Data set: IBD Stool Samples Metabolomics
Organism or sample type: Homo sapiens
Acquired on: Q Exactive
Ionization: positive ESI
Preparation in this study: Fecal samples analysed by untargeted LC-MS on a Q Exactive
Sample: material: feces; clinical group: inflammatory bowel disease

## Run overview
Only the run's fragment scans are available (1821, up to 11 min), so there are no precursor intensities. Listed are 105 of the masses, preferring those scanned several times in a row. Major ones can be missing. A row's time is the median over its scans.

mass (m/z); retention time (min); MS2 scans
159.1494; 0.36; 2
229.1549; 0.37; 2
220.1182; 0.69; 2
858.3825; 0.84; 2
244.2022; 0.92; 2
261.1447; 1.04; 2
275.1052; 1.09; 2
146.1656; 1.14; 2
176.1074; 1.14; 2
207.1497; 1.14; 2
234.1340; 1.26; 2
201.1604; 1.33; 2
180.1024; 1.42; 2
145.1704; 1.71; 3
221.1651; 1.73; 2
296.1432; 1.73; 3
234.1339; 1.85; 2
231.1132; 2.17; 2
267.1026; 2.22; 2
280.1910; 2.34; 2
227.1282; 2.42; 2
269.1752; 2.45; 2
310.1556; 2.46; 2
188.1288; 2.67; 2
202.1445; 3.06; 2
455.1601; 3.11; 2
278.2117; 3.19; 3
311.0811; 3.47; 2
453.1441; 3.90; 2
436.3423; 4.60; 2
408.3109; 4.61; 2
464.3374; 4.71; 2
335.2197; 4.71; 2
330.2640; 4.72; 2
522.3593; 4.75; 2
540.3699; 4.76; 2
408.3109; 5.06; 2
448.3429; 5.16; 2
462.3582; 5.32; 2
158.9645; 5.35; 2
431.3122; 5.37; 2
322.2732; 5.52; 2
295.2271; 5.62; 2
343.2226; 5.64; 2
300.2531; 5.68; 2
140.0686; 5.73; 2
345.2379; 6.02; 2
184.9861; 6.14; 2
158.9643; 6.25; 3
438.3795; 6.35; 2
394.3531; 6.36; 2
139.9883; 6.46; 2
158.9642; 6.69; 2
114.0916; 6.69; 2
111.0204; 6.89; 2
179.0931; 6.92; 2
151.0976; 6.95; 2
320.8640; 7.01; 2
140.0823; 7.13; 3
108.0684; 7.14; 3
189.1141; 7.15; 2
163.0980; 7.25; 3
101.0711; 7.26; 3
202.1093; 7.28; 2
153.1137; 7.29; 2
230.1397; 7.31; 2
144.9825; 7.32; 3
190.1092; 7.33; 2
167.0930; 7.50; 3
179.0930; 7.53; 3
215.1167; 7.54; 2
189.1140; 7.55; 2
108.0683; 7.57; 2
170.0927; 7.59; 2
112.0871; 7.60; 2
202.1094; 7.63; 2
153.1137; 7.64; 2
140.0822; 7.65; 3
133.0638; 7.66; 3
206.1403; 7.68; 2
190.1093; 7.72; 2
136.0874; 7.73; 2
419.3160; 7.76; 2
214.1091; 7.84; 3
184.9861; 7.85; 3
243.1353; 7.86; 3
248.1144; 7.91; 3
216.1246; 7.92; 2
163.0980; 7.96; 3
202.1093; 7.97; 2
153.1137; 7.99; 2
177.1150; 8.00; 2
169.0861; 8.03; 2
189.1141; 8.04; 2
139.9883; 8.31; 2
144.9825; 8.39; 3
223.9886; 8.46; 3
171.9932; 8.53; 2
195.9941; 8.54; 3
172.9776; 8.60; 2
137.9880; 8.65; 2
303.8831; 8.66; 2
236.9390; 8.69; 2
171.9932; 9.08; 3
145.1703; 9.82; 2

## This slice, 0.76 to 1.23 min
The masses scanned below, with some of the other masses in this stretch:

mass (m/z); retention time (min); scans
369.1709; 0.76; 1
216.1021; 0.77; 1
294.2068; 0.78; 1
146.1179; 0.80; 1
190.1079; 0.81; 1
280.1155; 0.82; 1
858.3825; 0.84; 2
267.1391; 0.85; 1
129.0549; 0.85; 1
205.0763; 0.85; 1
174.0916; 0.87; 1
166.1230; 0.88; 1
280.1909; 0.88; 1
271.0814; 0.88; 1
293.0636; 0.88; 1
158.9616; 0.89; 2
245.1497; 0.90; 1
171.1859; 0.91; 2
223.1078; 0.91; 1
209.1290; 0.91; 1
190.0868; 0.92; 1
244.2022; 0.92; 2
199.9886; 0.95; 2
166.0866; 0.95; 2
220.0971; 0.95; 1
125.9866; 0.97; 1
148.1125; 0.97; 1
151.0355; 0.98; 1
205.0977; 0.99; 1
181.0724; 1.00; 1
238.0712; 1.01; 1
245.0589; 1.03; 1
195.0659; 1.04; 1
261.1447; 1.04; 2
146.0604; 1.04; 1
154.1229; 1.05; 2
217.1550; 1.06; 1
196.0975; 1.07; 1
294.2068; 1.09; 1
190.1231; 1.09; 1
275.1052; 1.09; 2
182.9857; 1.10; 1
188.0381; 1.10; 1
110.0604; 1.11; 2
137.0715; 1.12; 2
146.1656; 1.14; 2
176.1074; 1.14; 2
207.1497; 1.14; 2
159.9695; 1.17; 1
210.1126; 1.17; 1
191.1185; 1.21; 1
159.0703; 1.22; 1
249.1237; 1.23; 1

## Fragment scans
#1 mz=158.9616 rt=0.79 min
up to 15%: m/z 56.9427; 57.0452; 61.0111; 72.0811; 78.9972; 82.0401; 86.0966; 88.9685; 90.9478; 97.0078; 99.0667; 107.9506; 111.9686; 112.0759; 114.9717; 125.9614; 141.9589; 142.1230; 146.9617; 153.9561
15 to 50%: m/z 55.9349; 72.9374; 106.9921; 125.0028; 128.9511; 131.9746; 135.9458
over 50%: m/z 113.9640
Reads as salt cluster ion. Confidence 0.80.

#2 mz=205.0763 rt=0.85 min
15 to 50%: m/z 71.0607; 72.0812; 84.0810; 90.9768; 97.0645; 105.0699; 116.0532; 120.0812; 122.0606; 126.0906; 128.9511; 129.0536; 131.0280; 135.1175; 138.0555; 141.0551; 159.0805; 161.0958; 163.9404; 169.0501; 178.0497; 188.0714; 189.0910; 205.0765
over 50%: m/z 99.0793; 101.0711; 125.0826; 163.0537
Fragments with one fitting formula: 125.0826 C5H9N4+, 105.0699 C8H9+, 101.0711 C4H9N2O+, 84.0810 C5H10N+, 72.0812 C4H10N+, 71.0607 C3H7N2+. Often a marker: 84.0810 (lysine or pipecolate immonium); isomers are possible.

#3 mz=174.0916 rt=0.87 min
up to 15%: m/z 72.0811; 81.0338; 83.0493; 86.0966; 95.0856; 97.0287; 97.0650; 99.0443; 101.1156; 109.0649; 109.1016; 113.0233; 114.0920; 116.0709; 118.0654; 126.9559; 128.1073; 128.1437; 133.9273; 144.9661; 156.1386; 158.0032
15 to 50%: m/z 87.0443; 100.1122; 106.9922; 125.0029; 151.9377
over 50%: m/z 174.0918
Fragments with one fitting formula: 118.0654 C8H8N+, 109.1016 C8H13+, 100.1122 C6H14N+, 95.0856 C7H11+, 81.0338 C5H5O+.

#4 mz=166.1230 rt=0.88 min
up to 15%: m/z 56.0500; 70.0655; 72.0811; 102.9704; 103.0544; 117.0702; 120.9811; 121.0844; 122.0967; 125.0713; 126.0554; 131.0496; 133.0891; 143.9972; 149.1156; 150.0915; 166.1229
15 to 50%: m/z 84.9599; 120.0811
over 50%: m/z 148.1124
Composition C10H16NO+; not identified further. Confidence 1.00. Likely class: Benzene and substituted derivatives.
Peak assignments:
- 117.0702: C9H9+
- 120.0811: C8H10N+ (loss of C2H6O)
- 148.1124: C10H14N+ (loss of H2O)
- 166.1229: precursor

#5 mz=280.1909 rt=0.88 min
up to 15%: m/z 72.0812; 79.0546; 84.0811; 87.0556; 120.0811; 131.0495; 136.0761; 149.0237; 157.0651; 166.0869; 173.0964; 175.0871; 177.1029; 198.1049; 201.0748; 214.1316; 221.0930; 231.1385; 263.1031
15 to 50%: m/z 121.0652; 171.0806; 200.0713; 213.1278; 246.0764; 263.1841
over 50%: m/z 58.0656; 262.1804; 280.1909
C16H26NO3+; most likely C16H25NO3 as [M+H]+. No structure assigned. Confidence 0.76.
Peak assignments:
- 58.0656: C3H8N+
- 72.0812: C4H10N+
- 79.0546: C6H7+
- 84.0811: C5H10N+ (loss of C11H16O3)
- 120.0811: C8H10N+ (loss of C8H16O3)
- 121.0652: C8H9O+ (loss of C8H17NO2)
- 131.0495: C9H7O+
- 136.0761: C8H10NO+ (loss of C8H16O2)
- 149.0237: C8H5O3+
- 166.0869: C9H12NO2+ (loss of C7H14O)
- 213.1278: C15H17O+
- 231.1385: C15H19O2+
- 262.1804: C16H24NO2+ (loss of H2O)
- 280.1909: precursor

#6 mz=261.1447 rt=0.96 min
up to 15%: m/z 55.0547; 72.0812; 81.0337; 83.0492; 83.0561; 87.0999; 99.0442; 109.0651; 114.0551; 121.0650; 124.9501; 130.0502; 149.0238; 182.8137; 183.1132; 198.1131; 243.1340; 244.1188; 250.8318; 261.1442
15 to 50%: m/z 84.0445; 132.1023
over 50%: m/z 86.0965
C11H20N2O5, [M+H]+: gamma-Glutamylleucine or an isomer (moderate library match). CC(C)CC(NC(=O)CCC(N)C(=O)O)C(=O)O.
Peak assignments:
- 84.0445: C4H6NO+ (loss of C7H15NO4)
- 86.0965: C5H12N+ (loss of C6H9NO5)
- 130.0502: C5H8NO3+ (loss of C6H13NO2)
- 132.1023: C6H14NO2+ (loss of C5H7NO3)
- 198.1131: C10H16NO3+ (loss of CH5NO2)
- 243.1340: C11H19N2O4+ (loss of H2O)
- 244.1188: C11H18NO5+ (loss of NH3)
- 261.1442: precursor

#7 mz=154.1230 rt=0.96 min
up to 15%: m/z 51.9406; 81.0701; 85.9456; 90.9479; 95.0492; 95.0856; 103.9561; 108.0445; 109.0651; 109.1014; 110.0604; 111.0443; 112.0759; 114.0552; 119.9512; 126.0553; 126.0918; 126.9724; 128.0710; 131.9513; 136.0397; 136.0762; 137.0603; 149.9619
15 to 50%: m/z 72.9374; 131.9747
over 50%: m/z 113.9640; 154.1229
Best ion formula, uncertain: C9H16NO+. This scan alone may not settle the call.

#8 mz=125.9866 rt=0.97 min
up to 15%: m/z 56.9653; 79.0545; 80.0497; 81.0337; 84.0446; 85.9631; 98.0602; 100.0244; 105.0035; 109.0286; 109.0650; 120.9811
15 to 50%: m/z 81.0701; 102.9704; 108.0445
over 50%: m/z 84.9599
Reads as calcium adduct ion (CaC3H4NO2+). Confidence 0.65.

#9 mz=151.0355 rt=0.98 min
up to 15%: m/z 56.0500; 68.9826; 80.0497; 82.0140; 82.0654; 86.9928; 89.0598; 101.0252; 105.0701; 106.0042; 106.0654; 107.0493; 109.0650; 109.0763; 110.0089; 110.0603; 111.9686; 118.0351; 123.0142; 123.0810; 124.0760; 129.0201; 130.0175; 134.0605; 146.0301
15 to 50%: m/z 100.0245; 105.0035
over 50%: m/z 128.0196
Reads as magnesium adduct ion (MgC5H7N2O2+). Confidence 0.79.

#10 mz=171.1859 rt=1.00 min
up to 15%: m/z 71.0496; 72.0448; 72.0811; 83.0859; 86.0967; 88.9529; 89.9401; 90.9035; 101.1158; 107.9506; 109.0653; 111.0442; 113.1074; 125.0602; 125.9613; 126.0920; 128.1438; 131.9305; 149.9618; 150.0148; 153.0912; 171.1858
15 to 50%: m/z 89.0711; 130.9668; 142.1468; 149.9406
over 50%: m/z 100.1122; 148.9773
Composition C10H23N2+; not identified further. This scan alone may not settle the call. Much of the strong signal is not assigned to this ion.

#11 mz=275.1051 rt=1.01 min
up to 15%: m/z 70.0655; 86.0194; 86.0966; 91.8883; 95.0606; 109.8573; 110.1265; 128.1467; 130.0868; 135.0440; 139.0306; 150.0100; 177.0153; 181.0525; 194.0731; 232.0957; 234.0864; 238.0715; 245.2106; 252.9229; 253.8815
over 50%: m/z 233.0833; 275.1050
[M+Na]+ of C10H16N6S; best candidate, uncertain: CN=C(NC#N)NCCSCC1N=CN=C1C. Confidence 0.55. Likely class: Azoles.
Ranked candidates for C10H16N6S [M+Na]+:
- CN=C(NC#N)NCCSCC1N=CN=C1C, p=0.55
- other, p=0.45
Peak assignments:
- 86.0966: C5H12N+ (loss of C5H4N5NaS)
- 150.0100: C4H5N3NaS+ (loss of C6H11N3)
- 194.0731: C7H13N3NaS+ (loss of C3H3N3)
- 233.0833: C9H14N4NaS+ (loss of CH2N2)
- 275.1050: precursor

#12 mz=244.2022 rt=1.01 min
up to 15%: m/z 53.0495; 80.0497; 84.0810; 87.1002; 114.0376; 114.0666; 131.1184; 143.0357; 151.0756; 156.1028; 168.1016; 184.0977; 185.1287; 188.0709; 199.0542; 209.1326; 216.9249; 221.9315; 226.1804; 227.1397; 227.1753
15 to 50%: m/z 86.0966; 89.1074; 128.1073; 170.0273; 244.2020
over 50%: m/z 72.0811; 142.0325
Best ion formula, uncertain: C12H26N3O2+. Confidence 0.54. Likely class: Carboxylic acids and derivatives.
Peak assignments:
- 72.0811: C4H10N+ (loss of C8H16N2O2)
- 84.0810: C5H10N+ (loss of C7H16N2O2)
- 86.0966: C5H12N+ (loss of C7H14N2O2)
- 89.1074: C4H13N2+ (loss of C8H13NO2)
- 114.0666: C4H8N3O+ (loss of C8H18O)
- 128.1073: C7H14NO+ (loss of C5H12N2O)
- 131.1184: C6H15N2O+ (loss of C6H11NO)
- 185.1287: C9H17N2O2+ (loss of C3H9N)
- 244.2020: precursor

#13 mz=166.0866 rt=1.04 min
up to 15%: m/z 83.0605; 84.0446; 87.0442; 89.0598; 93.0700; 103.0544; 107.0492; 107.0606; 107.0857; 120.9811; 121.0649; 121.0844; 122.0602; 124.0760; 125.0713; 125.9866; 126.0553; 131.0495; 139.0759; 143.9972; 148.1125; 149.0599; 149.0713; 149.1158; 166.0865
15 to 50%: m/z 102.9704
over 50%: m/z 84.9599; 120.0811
[M+H]+ of C9H11NO2, probably Phenylalanine, NC(Cc1ccccc1)C(=O)O. Much of the strong signal is not assigned to this ion.

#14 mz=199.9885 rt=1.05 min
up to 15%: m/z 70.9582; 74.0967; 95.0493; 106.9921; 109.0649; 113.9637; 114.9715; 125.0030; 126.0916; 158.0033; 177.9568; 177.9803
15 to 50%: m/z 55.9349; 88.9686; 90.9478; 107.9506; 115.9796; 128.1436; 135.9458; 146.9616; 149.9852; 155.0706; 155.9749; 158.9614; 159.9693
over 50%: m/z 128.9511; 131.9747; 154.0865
Reads as inorganic or metal-containing ion. Confidence 0.80.

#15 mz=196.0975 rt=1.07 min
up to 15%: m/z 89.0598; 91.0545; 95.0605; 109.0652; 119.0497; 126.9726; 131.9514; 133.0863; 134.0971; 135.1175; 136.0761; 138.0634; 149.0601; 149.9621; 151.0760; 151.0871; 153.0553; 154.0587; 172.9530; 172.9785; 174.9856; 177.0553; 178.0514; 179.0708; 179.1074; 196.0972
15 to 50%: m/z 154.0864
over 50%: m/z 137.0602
Formula C10H13NO3, ion [M+H]+. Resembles N-Acetyldopamine (CC(=O)NCCc1ccc(O)c(O)c1) but not peak for peak; possibly an isomer.
Peak assignments:
- 89.0598: C4H9O2+ (loss of C6H5NO)
- 91.0545: C7H7+ (loss of C3H7NO3)
- 109.0652: C7H9O+ (loss of C3H5NO2)
- 119.0497: C8H7O+ (loss of C2H7NO2)
- 137.0602: C8H9O2+ (loss of C2H5NO)
- 151.0760: C9H11O2+ (loss of CH3NO)
- 154.0864: C8H12NO2+ (loss of C2H2O)
- 179.0708: C10H11O3+ (loss of NH3)
- 196.0972: precursor

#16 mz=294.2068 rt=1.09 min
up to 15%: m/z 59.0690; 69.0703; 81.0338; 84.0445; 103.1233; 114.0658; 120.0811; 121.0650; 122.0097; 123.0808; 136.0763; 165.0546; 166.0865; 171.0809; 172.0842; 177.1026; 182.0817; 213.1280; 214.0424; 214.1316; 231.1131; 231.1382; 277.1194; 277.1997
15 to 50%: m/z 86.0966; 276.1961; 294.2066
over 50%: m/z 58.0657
Composition C17H28NO3+; not identified further. Confidence 1.00. Likely class: Phenol ethers.
Peak assignments:
- 58.0657: C3H8N+
- 84.0445: C4H6NO+
- 86.0966: C5H12N+
- 120.0811: C8H10N+ (loss of C9H18O3)
- 121.0650: C8H9O+ (loss of C9H19NO2)
- 166.0865: C9H12NO2+ (loss of C8H16O)
- 213.1280: C15H17O+
- 276.1961: C17H26NO2+ (loss of H2O)
- 294.2066: precursor

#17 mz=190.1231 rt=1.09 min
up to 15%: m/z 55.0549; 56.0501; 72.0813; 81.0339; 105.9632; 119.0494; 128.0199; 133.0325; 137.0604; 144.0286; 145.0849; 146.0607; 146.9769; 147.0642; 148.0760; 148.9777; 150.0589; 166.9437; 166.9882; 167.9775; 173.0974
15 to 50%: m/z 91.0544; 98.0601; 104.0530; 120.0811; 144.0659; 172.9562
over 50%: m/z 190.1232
Best ion formula, uncertain: C12H16NO+. Another ion of the same compound would help confirm this.

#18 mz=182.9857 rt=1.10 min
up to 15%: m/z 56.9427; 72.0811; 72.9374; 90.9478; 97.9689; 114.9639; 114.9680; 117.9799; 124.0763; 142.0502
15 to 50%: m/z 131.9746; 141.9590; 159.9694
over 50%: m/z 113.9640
Reads as inorganic or metal-containing ion. Confidence 0.80.

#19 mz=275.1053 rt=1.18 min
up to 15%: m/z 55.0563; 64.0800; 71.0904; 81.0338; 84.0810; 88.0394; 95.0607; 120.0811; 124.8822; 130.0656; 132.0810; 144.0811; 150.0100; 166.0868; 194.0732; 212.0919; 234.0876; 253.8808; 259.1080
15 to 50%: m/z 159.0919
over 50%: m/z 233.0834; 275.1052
[M+Na]+ of C10H16N6S; best candidate, uncertain: CN=C(NC#N)NCCSCC1N=CN=C1C. Confidence 0.51. Likely class: Azoles.
Ranked candidates for C10H16N6S [M+Na]+:
- CN=C(NC#N)NCCSCC1N=CN=C1C, p=0.51
- other, p=0.49
Peak assignments:
- 84.0810: C5H10N+ (loss of C5H6N5NaS)
- 150.0100: C4H5N3NaS+ (loss of C6H11N3)
- 194.0732: C7H13N3NaS+ (loss of C3H3N3)
- 212.0919: C9H11N5Na+ (loss of CH5NS)
- 233.0834: C9H14N4NaS+ (loss of CH2N2)
- 275.1052: precursor

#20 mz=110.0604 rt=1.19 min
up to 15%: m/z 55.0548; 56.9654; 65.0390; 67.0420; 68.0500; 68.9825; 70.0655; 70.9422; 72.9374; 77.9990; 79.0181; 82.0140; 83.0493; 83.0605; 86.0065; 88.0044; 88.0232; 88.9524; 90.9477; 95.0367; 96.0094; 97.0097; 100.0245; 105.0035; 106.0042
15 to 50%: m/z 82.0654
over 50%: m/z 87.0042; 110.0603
Composition C6H8NO+; not identified further. This scan alone may not settle the call. Much of the strong signal is not assigned to this ion.

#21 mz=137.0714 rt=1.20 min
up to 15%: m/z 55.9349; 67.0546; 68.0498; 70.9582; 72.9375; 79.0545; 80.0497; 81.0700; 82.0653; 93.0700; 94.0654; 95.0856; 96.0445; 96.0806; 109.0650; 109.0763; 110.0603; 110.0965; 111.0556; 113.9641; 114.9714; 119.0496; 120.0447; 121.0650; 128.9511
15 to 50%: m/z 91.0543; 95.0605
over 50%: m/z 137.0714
Composition C7H9N2O+; not identified further. Confidence 0.91.
Peak assignments:
- 67.0546: C5H7+ (loss of C2H2N2O)
- 68.0498: C4H6N+ (loss of C3H3NO)
- 79.0545: C6H7+ (loss of CH2N2O)
- 80.0497: C5H6N+ (loss of C2H3NO)
- 81.0700: C6H9+ (loss of CN2O)
- 82.0653: C5H8N+ (loss of C2HNO)
- 94.0654: C6H8N+ (loss of HNCO)
- 95.0605: C5H7N2+ (loss of C2H2O)
- 96.0445: C5H6NO+ (loss of C2H3N)
- 109.0763: C6H9N2+ (loss of CO)
- 110.0603: C6H8NO+ (loss of HCN)
- 111.0556: C5H7N2O+ (loss of C2H2)
- 120.0447: C7H6NO+ (loss of NH3)
- 137.0714: precursor

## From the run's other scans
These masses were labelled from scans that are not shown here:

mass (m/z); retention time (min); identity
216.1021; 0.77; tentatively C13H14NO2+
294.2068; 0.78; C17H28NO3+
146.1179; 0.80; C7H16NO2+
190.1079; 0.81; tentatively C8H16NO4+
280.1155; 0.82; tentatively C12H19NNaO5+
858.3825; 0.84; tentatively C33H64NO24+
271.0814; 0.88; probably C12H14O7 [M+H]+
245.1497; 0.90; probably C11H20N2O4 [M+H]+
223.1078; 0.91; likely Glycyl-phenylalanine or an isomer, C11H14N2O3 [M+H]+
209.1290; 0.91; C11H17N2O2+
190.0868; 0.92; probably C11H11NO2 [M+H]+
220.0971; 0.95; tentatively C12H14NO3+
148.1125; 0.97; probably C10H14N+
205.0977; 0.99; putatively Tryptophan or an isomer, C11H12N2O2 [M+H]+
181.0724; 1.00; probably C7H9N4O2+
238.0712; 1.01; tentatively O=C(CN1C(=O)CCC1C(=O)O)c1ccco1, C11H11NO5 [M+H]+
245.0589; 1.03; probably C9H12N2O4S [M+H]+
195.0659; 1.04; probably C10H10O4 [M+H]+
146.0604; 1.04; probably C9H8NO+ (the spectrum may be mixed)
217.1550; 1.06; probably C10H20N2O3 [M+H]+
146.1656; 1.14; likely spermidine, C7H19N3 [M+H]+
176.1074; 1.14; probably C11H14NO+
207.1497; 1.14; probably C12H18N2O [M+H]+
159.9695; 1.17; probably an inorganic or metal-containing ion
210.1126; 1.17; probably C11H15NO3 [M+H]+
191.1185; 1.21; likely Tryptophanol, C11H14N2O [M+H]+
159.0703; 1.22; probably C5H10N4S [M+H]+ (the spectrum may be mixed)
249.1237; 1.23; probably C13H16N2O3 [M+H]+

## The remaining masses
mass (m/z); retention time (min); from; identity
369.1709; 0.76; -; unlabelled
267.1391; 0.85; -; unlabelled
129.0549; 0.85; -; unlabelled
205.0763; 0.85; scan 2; unlabelled
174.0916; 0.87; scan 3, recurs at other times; unlabelled (perhaps background, or a peak's tail)
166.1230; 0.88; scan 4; C10H16NO+
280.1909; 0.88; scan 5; probably C16H25NO3 [M+H]+
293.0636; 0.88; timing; probably [M+Na]+ of the molecule that gives 271.0814 (C12H14O7)
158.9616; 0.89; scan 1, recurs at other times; probably a salt cluster ion (perhaps background, or a peak's tail)
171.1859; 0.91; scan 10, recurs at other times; probably C10H23N2+ (the spectrum may be mixed) (perhaps background, or a peak's tail)
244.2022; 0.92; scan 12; tentatively C12H26N3O2+
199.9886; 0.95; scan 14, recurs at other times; probably an inorganic or metal-containing ion (perhaps background, or a peak's tail)
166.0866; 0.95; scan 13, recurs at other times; likely Phenylalanine, C9H11NO2 [M+H]+ (the spectrum may be mixed) (perhaps background, or a peak's tail)
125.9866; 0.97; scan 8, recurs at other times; probably a calcium adduct ion (perhaps background, or a peak's tail)
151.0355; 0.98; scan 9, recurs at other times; probably a magnesium adduct ion (perhaps background, or a peak's tail)
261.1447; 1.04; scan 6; tentatively gamma-Glutamylleucine or an isomer, C11H20N2O5 [M+H]+
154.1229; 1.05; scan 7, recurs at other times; tentatively C9H16NO+ (perhaps background, or a peak's tail)
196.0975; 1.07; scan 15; tentatively N-Acetyldopamine or an isomer, C10H13NO3 [M+H]+
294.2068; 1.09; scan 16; C17H28NO3+
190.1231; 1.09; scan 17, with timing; probably [M+H-NH3]+ of the molecule that gives 207.1497 (C12H18N2O)
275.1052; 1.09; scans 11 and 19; tentatively CN=C(NC#N)NCCSCC1N=CN=C1C, C10H16N6S [M+Na]+
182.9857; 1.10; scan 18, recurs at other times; probably an inorganic or metal-containing ion (perhaps background, or a peak's tail)
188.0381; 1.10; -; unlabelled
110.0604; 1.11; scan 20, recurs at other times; probably C6H8NO+ (the spectrum may be mixed) (perhaps background, or a peak's tail)
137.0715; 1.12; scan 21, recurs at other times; C7H9N2O+ (perhaps background, or a peak's tail)

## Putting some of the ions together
- At 0.88 min, 2 masses probably come from one molecule, C12H14O7: 271.0814 [M+H]+ and 293.0636 [M+Na]+.
- At 1.14 min, 2 masses probably come from one molecule, C12H18N2O: 207.1497 [M+H]+ and 190.1231 [M+H-NH3]+.